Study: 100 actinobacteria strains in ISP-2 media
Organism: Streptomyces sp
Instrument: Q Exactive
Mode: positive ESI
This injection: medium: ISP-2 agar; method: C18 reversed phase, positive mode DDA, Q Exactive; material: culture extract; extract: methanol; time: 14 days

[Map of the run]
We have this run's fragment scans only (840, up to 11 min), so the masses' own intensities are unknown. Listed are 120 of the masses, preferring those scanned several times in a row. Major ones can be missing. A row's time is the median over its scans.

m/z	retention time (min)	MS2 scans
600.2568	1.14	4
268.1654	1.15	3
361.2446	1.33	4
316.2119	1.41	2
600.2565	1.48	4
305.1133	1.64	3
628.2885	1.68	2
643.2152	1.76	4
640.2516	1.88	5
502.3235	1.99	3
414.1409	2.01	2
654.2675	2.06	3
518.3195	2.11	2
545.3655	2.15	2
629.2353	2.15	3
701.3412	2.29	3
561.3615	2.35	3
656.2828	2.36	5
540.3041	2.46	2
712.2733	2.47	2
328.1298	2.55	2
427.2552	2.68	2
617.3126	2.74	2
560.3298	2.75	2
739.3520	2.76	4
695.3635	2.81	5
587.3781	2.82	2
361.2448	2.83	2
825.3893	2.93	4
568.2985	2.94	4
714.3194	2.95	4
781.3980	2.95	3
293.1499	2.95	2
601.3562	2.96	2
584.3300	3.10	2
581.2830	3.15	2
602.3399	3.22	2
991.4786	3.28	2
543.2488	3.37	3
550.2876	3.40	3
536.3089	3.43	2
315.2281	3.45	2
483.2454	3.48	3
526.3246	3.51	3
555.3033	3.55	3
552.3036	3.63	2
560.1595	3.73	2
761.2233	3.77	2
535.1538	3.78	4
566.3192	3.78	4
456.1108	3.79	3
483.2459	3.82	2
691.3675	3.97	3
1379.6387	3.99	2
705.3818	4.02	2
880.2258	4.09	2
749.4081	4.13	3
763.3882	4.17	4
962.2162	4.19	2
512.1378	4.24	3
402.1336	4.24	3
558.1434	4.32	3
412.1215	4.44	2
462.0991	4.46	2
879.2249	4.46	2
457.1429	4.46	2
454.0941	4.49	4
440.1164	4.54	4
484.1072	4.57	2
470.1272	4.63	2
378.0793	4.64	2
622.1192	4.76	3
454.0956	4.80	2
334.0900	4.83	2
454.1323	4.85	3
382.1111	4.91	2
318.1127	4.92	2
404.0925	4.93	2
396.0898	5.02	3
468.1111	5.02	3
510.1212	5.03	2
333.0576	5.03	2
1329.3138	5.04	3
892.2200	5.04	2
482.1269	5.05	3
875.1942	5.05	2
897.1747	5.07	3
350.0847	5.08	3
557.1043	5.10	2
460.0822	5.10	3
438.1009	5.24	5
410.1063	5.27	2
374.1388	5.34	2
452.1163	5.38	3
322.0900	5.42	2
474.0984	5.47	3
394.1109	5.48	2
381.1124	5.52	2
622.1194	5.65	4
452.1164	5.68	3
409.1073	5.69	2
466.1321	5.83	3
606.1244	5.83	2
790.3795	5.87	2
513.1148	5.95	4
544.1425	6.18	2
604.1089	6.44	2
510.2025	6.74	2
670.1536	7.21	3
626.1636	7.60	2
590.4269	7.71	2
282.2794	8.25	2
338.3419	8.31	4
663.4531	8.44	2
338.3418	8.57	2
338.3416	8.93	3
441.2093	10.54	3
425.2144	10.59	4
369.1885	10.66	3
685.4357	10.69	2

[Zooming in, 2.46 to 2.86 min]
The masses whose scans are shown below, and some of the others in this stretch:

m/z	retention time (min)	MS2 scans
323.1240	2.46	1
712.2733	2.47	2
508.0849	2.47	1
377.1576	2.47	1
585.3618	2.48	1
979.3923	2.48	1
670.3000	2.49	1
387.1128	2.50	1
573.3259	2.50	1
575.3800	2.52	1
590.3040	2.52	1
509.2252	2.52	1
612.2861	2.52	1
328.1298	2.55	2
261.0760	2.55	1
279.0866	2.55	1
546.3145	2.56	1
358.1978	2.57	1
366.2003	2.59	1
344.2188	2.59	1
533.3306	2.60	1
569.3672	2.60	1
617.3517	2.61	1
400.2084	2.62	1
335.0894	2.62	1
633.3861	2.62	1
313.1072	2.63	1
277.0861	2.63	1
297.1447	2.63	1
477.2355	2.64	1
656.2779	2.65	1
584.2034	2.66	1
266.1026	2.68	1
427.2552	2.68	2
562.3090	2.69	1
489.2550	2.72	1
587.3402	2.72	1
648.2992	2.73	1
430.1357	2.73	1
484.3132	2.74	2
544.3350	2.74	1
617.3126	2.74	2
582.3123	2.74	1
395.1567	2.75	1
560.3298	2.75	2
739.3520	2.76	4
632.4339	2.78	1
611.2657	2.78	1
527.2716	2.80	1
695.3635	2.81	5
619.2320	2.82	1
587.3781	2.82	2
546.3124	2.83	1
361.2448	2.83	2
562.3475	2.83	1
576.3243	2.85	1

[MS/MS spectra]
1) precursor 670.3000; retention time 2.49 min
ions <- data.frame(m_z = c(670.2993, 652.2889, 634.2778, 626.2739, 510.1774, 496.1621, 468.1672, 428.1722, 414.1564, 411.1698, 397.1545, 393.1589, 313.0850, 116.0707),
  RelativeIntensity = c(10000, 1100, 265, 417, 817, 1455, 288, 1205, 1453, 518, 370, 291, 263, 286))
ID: Level 4: C32H40FN7O8 | [M+H]+.
Peaks:
  670.2993 = C32H41FN7O8+ (precursor)
  652.2889 = C32H39FN7O7+
  634.2778 = C32H37FN7O6+
  626.2739 = C30H37FN7O7+
  510.1774 = C25H25FN5O6+
  496.1621 = C24H23FN5O6+
  468.1672 = C23H23FN5O5+
  411.1698 = C26H23N2O3+
  397.1545 = C25H21N2O3+
  313.0850 = C14H10FN6O2+
  116.0707 = C5H10NO2+

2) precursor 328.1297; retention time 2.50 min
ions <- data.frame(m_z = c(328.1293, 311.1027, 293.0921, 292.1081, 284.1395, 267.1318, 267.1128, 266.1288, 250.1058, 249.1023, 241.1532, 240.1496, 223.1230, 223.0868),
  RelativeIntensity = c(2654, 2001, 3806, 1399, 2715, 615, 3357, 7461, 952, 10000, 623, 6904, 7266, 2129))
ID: Tentative composition C17H18N3O4+. This ion alone may not settle the call. Estimated probability 0.60.
Peaks:
  328.1293 = C17H18N3O4+ (precursor)
  311.1027 = C17H15N2O4+
  293.0921 = C17H13N2O3+
  292.1081 = C17H14N3O2+
  284.1395 = C16H18N3O2+
  267.1128 = C16H15N2O2+
  266.1288 = C16H16N3O+
  249.1023 = C16H13N2O+
  240.1496 = C15H18N3+
  223.1230 = C15H15N2+
  223.0868 = C14H11N2O+

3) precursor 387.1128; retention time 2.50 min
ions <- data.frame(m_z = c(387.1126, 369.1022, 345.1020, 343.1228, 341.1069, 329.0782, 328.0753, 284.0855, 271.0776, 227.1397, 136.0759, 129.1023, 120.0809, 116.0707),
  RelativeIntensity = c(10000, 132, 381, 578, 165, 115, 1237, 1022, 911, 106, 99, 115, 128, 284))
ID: Mass differences fit H2O to 369.1022, C2H2O to 345.1020, CO2 to 343.1228, CH2O2 to 341.1069. Small ions: 136.0759 C8H10NO+, 129.1023 C6H13N2O+, 120.0809 C8H10N+, 116.0707 C5H10NO2+. Candidate ion formulas, none certain: C18H19N4O4S+ 0.39. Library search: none.

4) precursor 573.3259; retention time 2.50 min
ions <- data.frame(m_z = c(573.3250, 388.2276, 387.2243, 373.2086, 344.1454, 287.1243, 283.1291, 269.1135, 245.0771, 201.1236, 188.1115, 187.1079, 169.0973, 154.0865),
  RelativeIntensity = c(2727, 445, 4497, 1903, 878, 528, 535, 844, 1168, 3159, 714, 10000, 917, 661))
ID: Level 3: C25H44N6O9 | [M+H]+ | 1,11,21-trihydroxy-1,6,11,16,21,26-hexazacyclohentriacontane-2,5,12,15,22,25-hexone or isomer | ON1CCCCNC(=O)CCC(=O)N(O)CCCCNC(=O)CCC(=O)N(O)CCCCCNC(=O)CCC1=O. Compound class: Phenylpropanoids and polyketides / Macrolactams.
Peaks:
  573.3250 = C25H45N6O9+ (precursor)
  387.2243 = C17H31N4O6+
  373.2086 = C16H29N4O6+
  287.1243 = C12H19N2O6+
  283.1291 = C13H19N2O5+
  269.1135 = C12H17N2O5+
  201.1236 = C9H17N2O3+
  187.1079 = C8H15N2O3+
  169.0973 = C8H13N2O2+
  154.0865 = C8H12NO2+

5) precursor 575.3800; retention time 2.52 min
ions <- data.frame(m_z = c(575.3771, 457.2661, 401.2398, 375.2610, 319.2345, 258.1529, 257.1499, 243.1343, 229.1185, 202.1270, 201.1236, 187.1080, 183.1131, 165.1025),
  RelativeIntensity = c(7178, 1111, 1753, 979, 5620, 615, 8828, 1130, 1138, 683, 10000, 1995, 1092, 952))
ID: Small ions: 165.1025 C9H13N2O+. Candidate ion formulas, none certain: C31H51N4O6+ 0.15. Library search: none.

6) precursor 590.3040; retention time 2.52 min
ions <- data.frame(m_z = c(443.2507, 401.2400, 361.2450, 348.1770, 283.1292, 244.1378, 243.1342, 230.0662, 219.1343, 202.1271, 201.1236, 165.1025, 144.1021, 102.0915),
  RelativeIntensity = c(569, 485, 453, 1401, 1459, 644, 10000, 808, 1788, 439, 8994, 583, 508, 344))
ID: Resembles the [M+H]+ spectrum of MFO-1 (CC(=O)N(O)CCCCCN=C(O)CCC(=O)N(O)CCCCCN=C(O)CCC(=O)N(O)CCCCC(=O)O, m/z 576.3239); the precursor differs by +O -H2. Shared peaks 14, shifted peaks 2. Formula C25H43N5O11, [M+H]+. Treat the relationship as a lead only.
Peaks:
  443.2507 = C20H35N4O7+
  401.2400 = C18H33N4O6+
  361.2450 = C16H33N4O5+
  348.1770 = C14H26N3O7+
  283.1292 = C13H19N2O5+
  243.1342 = C11H19N2O4+
  230.0662 = C9H12NO6+
  201.1236 = C9H17N2O3+
  165.1025 = C9H13N2O+
  144.1021 = C7H14NO2+
  102.0915 = C5H12NO+

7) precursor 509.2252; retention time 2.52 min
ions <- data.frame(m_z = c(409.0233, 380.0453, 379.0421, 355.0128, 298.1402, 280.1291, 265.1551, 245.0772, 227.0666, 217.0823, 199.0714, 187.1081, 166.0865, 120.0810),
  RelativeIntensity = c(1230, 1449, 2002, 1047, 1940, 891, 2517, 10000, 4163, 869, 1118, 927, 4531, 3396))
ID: Likely formula C23H32N4O9 ([M+H]+, ion C23H33N4O9+). Estimated probability 0.97. Likely class: Polypeptides.
Chance of each structure for C23H32N4O9 [M+H]+:
  CC(C)C(NC(=O)C(CC(=O)O)NC(=O)C(N)CCC(=O)O)C(=O)NC(Cc1ccccc1)C(=O)O (in silico), p=0.15
  something else, p=0.85
Peaks:
  298.1402 = C13H20N3O5+
  280.1291 = C13H18N3O4+
  265.1551 = C14H21N2O3+
  245.0772 = C9H13N2O6+
  227.0666 = C9H11N2O5+
  217.0823 = C8H13N2O5+
  199.0714 = C8H11N2O4+
  187.1081 = C8H15N2O3+
  166.0865 = C9H12NO2+
  120.0810 = C8H10N+

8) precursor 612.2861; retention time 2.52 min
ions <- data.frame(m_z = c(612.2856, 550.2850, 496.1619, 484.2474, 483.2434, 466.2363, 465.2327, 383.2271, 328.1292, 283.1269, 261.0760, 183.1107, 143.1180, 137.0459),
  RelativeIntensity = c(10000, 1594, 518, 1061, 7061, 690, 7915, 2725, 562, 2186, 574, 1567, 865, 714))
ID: Comes out with scan 6, and the two masses fit one molecule, C25H43N5O11, as [M+H]+ there and [M+Na]+ here. Without that clue: Mass differences fit C5H7NO3 to 483.2434. Small ions: 143.1180 C7H15N2O+, 137.0459 C5H5N4O+. No confident formula. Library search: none.

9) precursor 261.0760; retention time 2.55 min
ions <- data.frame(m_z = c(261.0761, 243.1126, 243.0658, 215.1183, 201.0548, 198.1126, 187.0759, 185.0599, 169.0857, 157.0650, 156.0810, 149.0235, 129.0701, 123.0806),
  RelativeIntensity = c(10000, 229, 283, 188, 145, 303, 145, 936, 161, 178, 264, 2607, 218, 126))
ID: Ion formula C14H13O5+; adduct and structure open. Estimated probability 0.99.
Peaks:
  261.0761 = C14H13O5+ (precursor)
  243.0658 = C14H11O4+
  201.0548 = C12H9O3+
  187.0759 = C12H11O2+
  185.0599 = C12H9O2+
  157.0650 = C11H9O+
  149.0235 = C8H5O3+
  129.0701 = C10H9+

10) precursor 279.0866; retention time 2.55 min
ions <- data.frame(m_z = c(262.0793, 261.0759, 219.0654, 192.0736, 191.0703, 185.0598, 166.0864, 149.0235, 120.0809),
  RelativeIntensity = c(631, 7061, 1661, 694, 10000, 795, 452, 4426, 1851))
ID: Level 4: C14H15O6+.
Peaks:
  261.0759 = C14H13O5+
  219.0654 = C12H11O4+
  191.0703 = C11H11O3+
  185.0598 = C12H9O2+
  149.0235 = C8H5O3+

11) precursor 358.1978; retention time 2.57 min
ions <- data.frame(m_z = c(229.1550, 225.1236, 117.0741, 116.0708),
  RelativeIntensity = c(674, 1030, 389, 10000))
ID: Likely formula C16H27N3O6 ([M+H]+, ion C16H28N3O6+). Estimated probability 0.98. Likely class: Carboxylic acids and derivatives.
Chance of each structure for C16H27N3O6 [M+H]+:
  Glu-Ile-Pro, CCC(C)C(NC(=O)C(N)CCC(=O)O)C(=O)N1CCCC1C(=O)O, p=0.05
  Glu-Leu-Pro, CC(C)CC(NC(=O)C(N)CCC(=O)O)C(=O)N1CCCC1C(=O)O, p=0.05
  something else, p=0.90
Peaks:
  229.1550 = C11H21N2O3+
  225.1236 = C11H17N2O3+
  116.0708 = C5H10NO2+

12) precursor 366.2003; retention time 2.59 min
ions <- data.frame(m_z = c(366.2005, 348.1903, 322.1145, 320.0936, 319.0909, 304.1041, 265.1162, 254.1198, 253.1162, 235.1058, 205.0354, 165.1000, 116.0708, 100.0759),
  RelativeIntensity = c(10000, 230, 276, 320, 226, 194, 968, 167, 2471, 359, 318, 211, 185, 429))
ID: Small ions: 116.0708 C5H10NO2+, 100.0759 C5H10NO+. Candidate ion formulas, none certain: C16H29N3NaO5+ 0.15. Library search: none.

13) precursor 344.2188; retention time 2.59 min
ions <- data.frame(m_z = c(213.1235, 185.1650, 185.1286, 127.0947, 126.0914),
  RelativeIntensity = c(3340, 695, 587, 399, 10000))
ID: Tentative composition C16H30N3O5+. Estimated probability 0.68.
Peaks:
  213.1235 = C10H17N2O3+
  185.1650 = C10H21N2O+
  185.1286 = C9H17N2O2+
  126.0914 = C7H12NO+

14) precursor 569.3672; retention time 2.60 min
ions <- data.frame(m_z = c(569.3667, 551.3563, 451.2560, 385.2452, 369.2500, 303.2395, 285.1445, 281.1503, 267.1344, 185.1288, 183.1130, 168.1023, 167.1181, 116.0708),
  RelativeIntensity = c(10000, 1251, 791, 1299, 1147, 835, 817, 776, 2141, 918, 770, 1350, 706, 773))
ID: Likely formula C27H48N6O7 ([M+H]+, ion C27H49N6O7+). Estimated probability 0.90.
Peaks:
  569.3667 = C27H49N6O7+ (precursor)
  551.3563 = C27H47N6O6+
  451.2560 = C22H35N4O6+
  385.2452 = C18H33N4O5+
  369.2500 = C18H33N4O4+
  303.2395 = C14H31N4O3+
  285.1445 = C13H21N2O5+
  267.1344 = C13H19N2O4+
  185.1288 = C9H17N2O2+
  183.1130 = C9H15N2O2+
  168.1023 = C9H14NO2+
  167.1181 = C9H15N2O+
  116.0708 = C5H10NO2+

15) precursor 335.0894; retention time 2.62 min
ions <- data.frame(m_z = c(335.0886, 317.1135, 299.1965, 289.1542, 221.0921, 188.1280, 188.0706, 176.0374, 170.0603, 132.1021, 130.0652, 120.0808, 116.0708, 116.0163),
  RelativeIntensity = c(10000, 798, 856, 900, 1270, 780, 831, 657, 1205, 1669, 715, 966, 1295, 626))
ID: Small ions: 132.1021 C6H14NO2+, 130.0652 C9H8N+, 120.0808 C8H10N+, 116.0708 C5H10NO2+. Often a marker: 130.0652 (indole methylene), 120.0808 (phenylalanine immonium); isomers are possible. No confident formula. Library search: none.

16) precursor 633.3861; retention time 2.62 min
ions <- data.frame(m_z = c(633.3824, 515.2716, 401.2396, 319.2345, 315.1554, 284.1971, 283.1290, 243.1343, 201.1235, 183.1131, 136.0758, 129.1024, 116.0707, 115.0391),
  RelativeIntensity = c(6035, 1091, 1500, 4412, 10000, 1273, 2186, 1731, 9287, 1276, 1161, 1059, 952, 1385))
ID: Small ions: 136.0758 C8H10NO+, 129.1024 C6H13N2O+, 116.0707 C5H10NO2+, 115.0391 C5H7O3+. Candidate ion formulas, none certain: C33H53N4O8+ 0.49. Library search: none.

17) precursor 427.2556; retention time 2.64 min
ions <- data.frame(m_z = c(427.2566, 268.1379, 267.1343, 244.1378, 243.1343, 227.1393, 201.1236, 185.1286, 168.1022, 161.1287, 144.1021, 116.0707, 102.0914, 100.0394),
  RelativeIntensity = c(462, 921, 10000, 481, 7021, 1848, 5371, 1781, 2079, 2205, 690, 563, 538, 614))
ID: Tentative composition C20H35N4O6+. Estimated probability 0.51.
Peaks:
  427.2566 = C20H35N4O6+ (precursor)
  267.1343 = C13H19N2O4+
  243.1343 = C11H19N2O4+
  227.1393 = C11H19N2O3+
  201.1236 = C9H17N2O3+
  185.1286 = C9H17N2O2+
  168.1022 = C9H14NO2+
  161.1287 = C7H17N2O2+
  144.1021 = C7H14NO2+
  116.0707 = C5H10NO2+
  102.0914 = C5H12NO+
  100.0394 = C4H6NO2+

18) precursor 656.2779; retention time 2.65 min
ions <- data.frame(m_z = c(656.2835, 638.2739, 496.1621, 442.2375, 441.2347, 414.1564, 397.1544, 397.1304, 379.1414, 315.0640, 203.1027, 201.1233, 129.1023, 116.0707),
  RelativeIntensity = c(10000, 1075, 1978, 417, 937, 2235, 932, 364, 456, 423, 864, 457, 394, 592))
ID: Small ions: 129.1023 C6H13N2O+, 116.0707 C5H10NO2+. No confident formula. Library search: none.

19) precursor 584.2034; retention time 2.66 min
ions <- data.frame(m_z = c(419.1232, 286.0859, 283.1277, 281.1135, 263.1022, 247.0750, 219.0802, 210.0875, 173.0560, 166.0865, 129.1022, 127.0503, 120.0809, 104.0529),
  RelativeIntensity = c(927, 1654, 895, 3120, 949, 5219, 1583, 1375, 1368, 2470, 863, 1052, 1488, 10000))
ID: Small ions: 173.0560 C6H9N2O4+, 166.0865 C9H12NO2+, 129.1022 C6H13N2O+, 127.0503 C5H7N2O2+, 120.0809 C8H10N+. No confident formula. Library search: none.

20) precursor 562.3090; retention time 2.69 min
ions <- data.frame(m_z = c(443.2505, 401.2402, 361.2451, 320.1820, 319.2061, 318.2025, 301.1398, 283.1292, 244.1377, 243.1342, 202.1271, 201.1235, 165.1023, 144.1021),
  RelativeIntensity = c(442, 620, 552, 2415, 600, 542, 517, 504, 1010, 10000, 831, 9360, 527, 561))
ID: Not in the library, but it fragments like MFO-1 (CC(=O)N(O)CCCCCN=C(O)CCC(=O)N(O)CCCCCN=C(O)CCC(=O)N(O)CCCCC(=O)O) offset by -14.0157 = -CH2. 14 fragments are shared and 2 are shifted. Likely C24H43N5O10, observed as [M+H]+. Treat the relationship as a lead only.
Peaks:
  443.2505 = C20H35N4O7+
  401.2402 = C18H33N4O6+
  361.2451 = C16H33N4O5+
  320.1820 = C13H26N3O6+
  301.1398 = C13H21N2O6+
  283.1292 = C13H19N2O5+
  243.1342 = C11H19N2O4+
  201.1235 = C9H17N2O3+
  165.1023 = C9H13N2O+
  144.1021 = C7H14NO2+

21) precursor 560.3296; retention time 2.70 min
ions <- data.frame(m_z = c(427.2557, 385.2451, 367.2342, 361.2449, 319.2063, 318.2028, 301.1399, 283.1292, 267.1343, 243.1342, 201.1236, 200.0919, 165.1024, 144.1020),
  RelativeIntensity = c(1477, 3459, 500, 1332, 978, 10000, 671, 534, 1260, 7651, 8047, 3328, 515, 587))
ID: Likely formula C25H45N5O9 ([M+H]+, ion C25H46N5O9+). Estimated probability 0.99.
Chance of each structure for C25H45N5O9 [M+H]+:
  CC(=O)N(O)CCCCCNC(=O)CCC(=O)N(O)CCCCCNC(=O)CCC(=O)N(O)CCCCC=O (in silico), p=0.06
  CC(=O)N(O)CCCCCNC(=O)CCC(=O)N(O)CCCCCNC(=O)CCC(=O)NC(C(=O)O)C(C)C (in silico), p=0.03
  CC(=O)NCCCCCN(O)C(=O)CCC(=O)NCCCCCN(O)C(=O)CCC(=O)NC(C(=O)O)C(C)C (in silico), p=0.03
  something else, p=0.88
Peaks:
  427.2557 = C20H35N4O6+
  385.2451 = C18H33N4O5+
  367.2342 = C18H31N4O4+
  361.2449 = C16H33N4O5+
  318.2028 = C14H28N3O5+
  301.1399 = C13H21N2O6+
  283.1292 = C13H19N2O5+
  267.1343 = C13H19N2O4+
  243.1342 = C11H19N2O4+
  201.1236 = C9H17N2O3+
  200.0919 = C9H14NO4+
  165.1024 = C9H13N2O+
  144.1020 = C7H14NO2+

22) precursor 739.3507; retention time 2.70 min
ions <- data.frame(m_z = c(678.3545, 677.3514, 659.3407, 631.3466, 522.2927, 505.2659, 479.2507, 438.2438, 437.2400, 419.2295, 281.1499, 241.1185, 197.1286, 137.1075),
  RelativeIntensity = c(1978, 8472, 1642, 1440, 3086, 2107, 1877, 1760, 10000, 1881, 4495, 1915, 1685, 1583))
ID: Small ions: 137.1075 C8H13N2+. No confident formula. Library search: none.

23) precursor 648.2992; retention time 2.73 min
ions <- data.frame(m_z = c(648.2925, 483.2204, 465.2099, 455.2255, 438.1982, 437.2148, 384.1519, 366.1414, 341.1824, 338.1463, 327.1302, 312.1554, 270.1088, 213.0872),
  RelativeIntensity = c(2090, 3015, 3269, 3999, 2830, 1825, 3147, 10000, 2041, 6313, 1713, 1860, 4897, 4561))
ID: Likely formula C29H41N7O10 ([M+H]+, ion C29H42N7O10+). Estimated probability 0.90.
Peaks:
  648.2925 = C29H42N7O10+ (precursor)
  483.2204 = C20H31N6O8+
  465.2099 = C20H29N6O7+
  455.2255 = C19H31N6O7+
  438.1982 = C19H28N5O7+
  437.2148 = C19H29N6O6+
  384.1519 = C15H22N5O7+
  366.1414 = C15H20N5O6+
  341.1824 = C15H25N4O5+
  338.1463 = C14H20N5O5+
  327.1302 = C13H19N4O6+
  312.1554 = C14H22N3O5+
  270.1088 = C11H16N3O5+
  213.0872 = C9H13N2O4+

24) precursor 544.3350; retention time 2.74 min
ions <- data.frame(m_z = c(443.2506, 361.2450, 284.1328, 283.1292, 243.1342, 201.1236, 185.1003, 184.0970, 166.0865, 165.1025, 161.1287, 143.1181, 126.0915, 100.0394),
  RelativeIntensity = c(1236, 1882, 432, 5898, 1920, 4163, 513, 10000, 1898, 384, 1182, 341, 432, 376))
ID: Likely formula C25H45N5O8 ([M+H]+, ion C25H46N5O8+). Estimated probability 0.99. Likely class: Fatty Acyls.
Peaks:
  443.2506 = C20H35N4O7+
  361.2450 = C16H33N4O5+
  283.1292 = C13H19N2O5+
  243.1342 = C11H19N2O4+
  201.1236 = C9H17N2O3+
  184.0970 = C9H14NO3+
  166.0865 = C9H12NO2+
  161.1287 = C7H17N2O2+
  126.0915 = C7H12NO+

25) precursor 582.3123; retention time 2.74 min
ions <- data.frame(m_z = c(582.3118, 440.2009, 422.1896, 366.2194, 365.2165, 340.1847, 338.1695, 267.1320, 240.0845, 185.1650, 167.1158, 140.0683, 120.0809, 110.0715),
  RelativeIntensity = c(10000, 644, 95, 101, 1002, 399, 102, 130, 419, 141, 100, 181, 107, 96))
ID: Appears at about the same time as scan 21, and the two masses fit one molecule, C25H45N5O9, as [M+H]+ there and [M+Na]+ here. That would make the ion C25H45N5NaO9+.
Peaks:
  582.3118 = C25H45N5NaO9+ (precursor)
  440.2009 = C18H31N3NaO8+
  340.1847 = C14H27N3NaO5+
  338.1695 = C14H25N3NaO5+
  267.1320 = C11H20N2NaO4+
  240.0845 = C9H15NNaO5+
  185.1650 = C10H21N2O+
  167.1158 = C7H16N2NaO+
  140.0683 = C5H11NNaO2+
  120.0809 = C8H10N+
  110.0715 = C5H8N3+

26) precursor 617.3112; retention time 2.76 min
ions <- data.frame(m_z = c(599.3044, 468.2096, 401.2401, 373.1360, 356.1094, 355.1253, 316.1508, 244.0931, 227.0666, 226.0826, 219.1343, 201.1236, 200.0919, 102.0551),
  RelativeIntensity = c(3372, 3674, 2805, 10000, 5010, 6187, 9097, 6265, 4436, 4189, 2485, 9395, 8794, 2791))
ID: Ion C28H39F2N10O4+; neutral C28H38F2N10O4, RDBE 14; structure open.
Peaks:
  356.1094 = C20H16F2NO3+
  355.1253 = C20H17F2N2O2+
  244.0931 = C15H12F2N+
  227.0666 = C15H9F2+
  226.0826 = C9H12N3O4+
  219.1343 = C9H19N2O4+
  201.1236 = C9H17N2O3+
  200.0919 = C9H14NO4+
  102.0551 = C4H8NO2+

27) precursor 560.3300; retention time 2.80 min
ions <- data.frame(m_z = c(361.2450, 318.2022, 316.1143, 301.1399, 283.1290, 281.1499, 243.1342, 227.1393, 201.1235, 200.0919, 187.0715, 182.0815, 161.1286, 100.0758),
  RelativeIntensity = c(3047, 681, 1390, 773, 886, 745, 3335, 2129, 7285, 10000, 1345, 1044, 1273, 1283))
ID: Likely formula C25H45N5O9 ([M+H]+, ion C25H46N5O9+). Estimated probability 0.94.
Chance of each structure for C25H45N5O9 [M+H]+:
  CC(=O)NCCCCCN(O)C(=O)CCC(=O)NCCCCCN(O)C(=O)CCC(=O)NC(C(=O)O)C(C)C (in silico), p=0.05
  CC(=O)NCCCCCN(O)C(=O)CCC(=O)NCCCCCN(O)C(=O)CCC(=O)NCCCCC(=O)O (in silico), p=0.05
  CC(=O)N(O)CCCCCNC(=O)CCC(=O)N(O)CCCCCNC(=O)CCC(=O)N(O)CCCCC=O (in silico), p=0.04
  something else, p=0.86
Peaks:
  361.2450 = C16H33N4O5+
  318.2022 = C14H28N3O5+
  316.1143 = C12H18N3O7+
  301.1399 = C13H21N2O6+
  283.1290 = C13H19N2O5+
  281.1499 = C14H21N2O4+
  243.1342 = C11H19N2O4+
  227.1393 = C11H19N2O3+
  201.1235 = C9H17N2O3+
  200.0919 = C9H14NO4+
  187.0715 = C7H11N2O4+
  182.0815 = C9H12NO3+
  161.1286 = C7H17N2O2+
  100.0758 = C5H10NO+

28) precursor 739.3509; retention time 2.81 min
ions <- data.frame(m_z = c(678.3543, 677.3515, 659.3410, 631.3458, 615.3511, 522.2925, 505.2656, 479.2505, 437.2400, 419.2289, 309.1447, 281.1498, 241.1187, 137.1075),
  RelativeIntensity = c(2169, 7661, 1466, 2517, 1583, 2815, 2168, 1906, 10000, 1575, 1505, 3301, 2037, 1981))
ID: Small ions: 137.1075 C8H13N2+. No confident formula. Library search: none.

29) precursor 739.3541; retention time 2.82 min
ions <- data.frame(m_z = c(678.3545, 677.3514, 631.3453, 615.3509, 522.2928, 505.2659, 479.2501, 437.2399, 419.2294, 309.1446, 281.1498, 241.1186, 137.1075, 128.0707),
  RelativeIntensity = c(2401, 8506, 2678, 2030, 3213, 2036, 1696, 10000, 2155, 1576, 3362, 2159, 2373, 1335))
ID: Small ions: 137.1075 C8H13N2+, 128.0707 C6H10NO2+. No confident formula. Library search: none.

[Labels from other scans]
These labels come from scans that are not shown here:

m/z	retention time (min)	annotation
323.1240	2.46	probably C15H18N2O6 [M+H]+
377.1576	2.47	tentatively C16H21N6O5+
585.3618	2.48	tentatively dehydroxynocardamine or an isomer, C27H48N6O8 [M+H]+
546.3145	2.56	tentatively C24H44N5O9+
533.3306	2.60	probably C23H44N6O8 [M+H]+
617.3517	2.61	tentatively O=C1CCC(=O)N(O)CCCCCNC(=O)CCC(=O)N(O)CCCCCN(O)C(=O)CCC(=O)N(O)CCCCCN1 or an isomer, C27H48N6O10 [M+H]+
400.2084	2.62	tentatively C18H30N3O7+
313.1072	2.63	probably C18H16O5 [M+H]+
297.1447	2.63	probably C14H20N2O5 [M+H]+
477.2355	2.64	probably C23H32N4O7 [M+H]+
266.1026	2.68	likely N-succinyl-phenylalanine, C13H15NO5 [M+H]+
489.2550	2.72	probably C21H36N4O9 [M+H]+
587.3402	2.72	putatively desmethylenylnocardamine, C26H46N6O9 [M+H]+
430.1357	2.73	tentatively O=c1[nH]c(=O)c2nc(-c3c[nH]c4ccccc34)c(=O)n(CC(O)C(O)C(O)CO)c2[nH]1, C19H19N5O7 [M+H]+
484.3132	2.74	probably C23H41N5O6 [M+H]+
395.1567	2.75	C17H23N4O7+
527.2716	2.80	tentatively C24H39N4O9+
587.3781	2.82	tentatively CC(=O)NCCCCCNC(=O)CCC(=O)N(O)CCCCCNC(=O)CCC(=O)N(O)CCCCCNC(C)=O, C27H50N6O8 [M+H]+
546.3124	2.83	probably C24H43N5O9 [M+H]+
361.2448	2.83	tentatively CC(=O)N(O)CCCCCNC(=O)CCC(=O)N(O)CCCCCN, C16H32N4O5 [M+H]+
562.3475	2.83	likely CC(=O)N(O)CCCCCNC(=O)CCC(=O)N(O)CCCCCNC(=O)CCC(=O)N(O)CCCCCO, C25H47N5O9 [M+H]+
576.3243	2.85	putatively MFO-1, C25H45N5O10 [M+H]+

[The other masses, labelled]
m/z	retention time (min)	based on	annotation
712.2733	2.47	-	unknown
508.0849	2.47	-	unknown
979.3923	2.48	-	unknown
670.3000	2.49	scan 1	probably C32H40FN7O8 [M+H]+
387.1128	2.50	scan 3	unknown
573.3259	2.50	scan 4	tentatively 1,11,21-trihydroxy-1,6,11,16,21,26-hexazacyclohentriacontane-2,5,12,15,22,25-hexone or an isomer, C25H44N6O9 [M+H]+
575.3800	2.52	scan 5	unknown
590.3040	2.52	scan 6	probably C25H43N5O11 [M+H]+
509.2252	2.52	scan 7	probably C23H32N4O9 [M+H]+
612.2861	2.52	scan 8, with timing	probably [M+Na]+ of the molecule that gives 590.3040 (C25H43N5O11)
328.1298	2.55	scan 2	tentatively C17H18N3O4+
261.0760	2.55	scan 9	C14H13O5+
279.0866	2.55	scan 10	C14H15O6+
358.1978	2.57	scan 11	probably C16H27N3O6 [M+H]+
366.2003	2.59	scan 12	unknown
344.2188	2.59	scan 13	tentatively C16H30N3O5+
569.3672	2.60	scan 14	probably C27H48N6O7 [M+H]+
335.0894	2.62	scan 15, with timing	probably [M+Na]+ of the molecule that gives 313.1072 (C18H16O5)
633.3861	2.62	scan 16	unknown
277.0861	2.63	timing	probably [M+H-2H2O]+ of the molecule that gives 313.1072 (C18H16O5)
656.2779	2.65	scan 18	unknown
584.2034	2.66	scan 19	unknown
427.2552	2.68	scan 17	tentatively C20H35N4O6+
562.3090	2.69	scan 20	probably C24H43N5O10 [M+H]+
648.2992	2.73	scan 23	probably C29H41N7O10 [M+H]+
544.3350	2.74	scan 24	probably C25H45N5O8 [M+H]+
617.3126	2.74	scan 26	C28H39F2N10O4+
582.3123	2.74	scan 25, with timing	probably [M+Na]+ of the molecule that gives 560.3298 (C25H45N5O9)
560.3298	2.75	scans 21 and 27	probably C25H45N5O9 [M+H]+
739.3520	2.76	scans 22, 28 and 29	unknown
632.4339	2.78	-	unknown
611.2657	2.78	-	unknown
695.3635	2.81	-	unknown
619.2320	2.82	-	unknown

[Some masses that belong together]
- At 2.52 min, 2 masses probably come from one molecule, C25H43N5O11: 590.3040 [M+H]+ and 612.2861 [M+Na]+.
- At 2.63 min, 3 masses probably come from one molecule, C18H16O5: 313.1072 [M+H]+, 335.0894 [M+Na]+ and 277.0861 [M+H-2H2O]+.
- At 2.75 min, 2 masses probably come from one molecule, C25H45N5O9: 560.3298 [M+H]+ and 582.3123 [M+Na]+.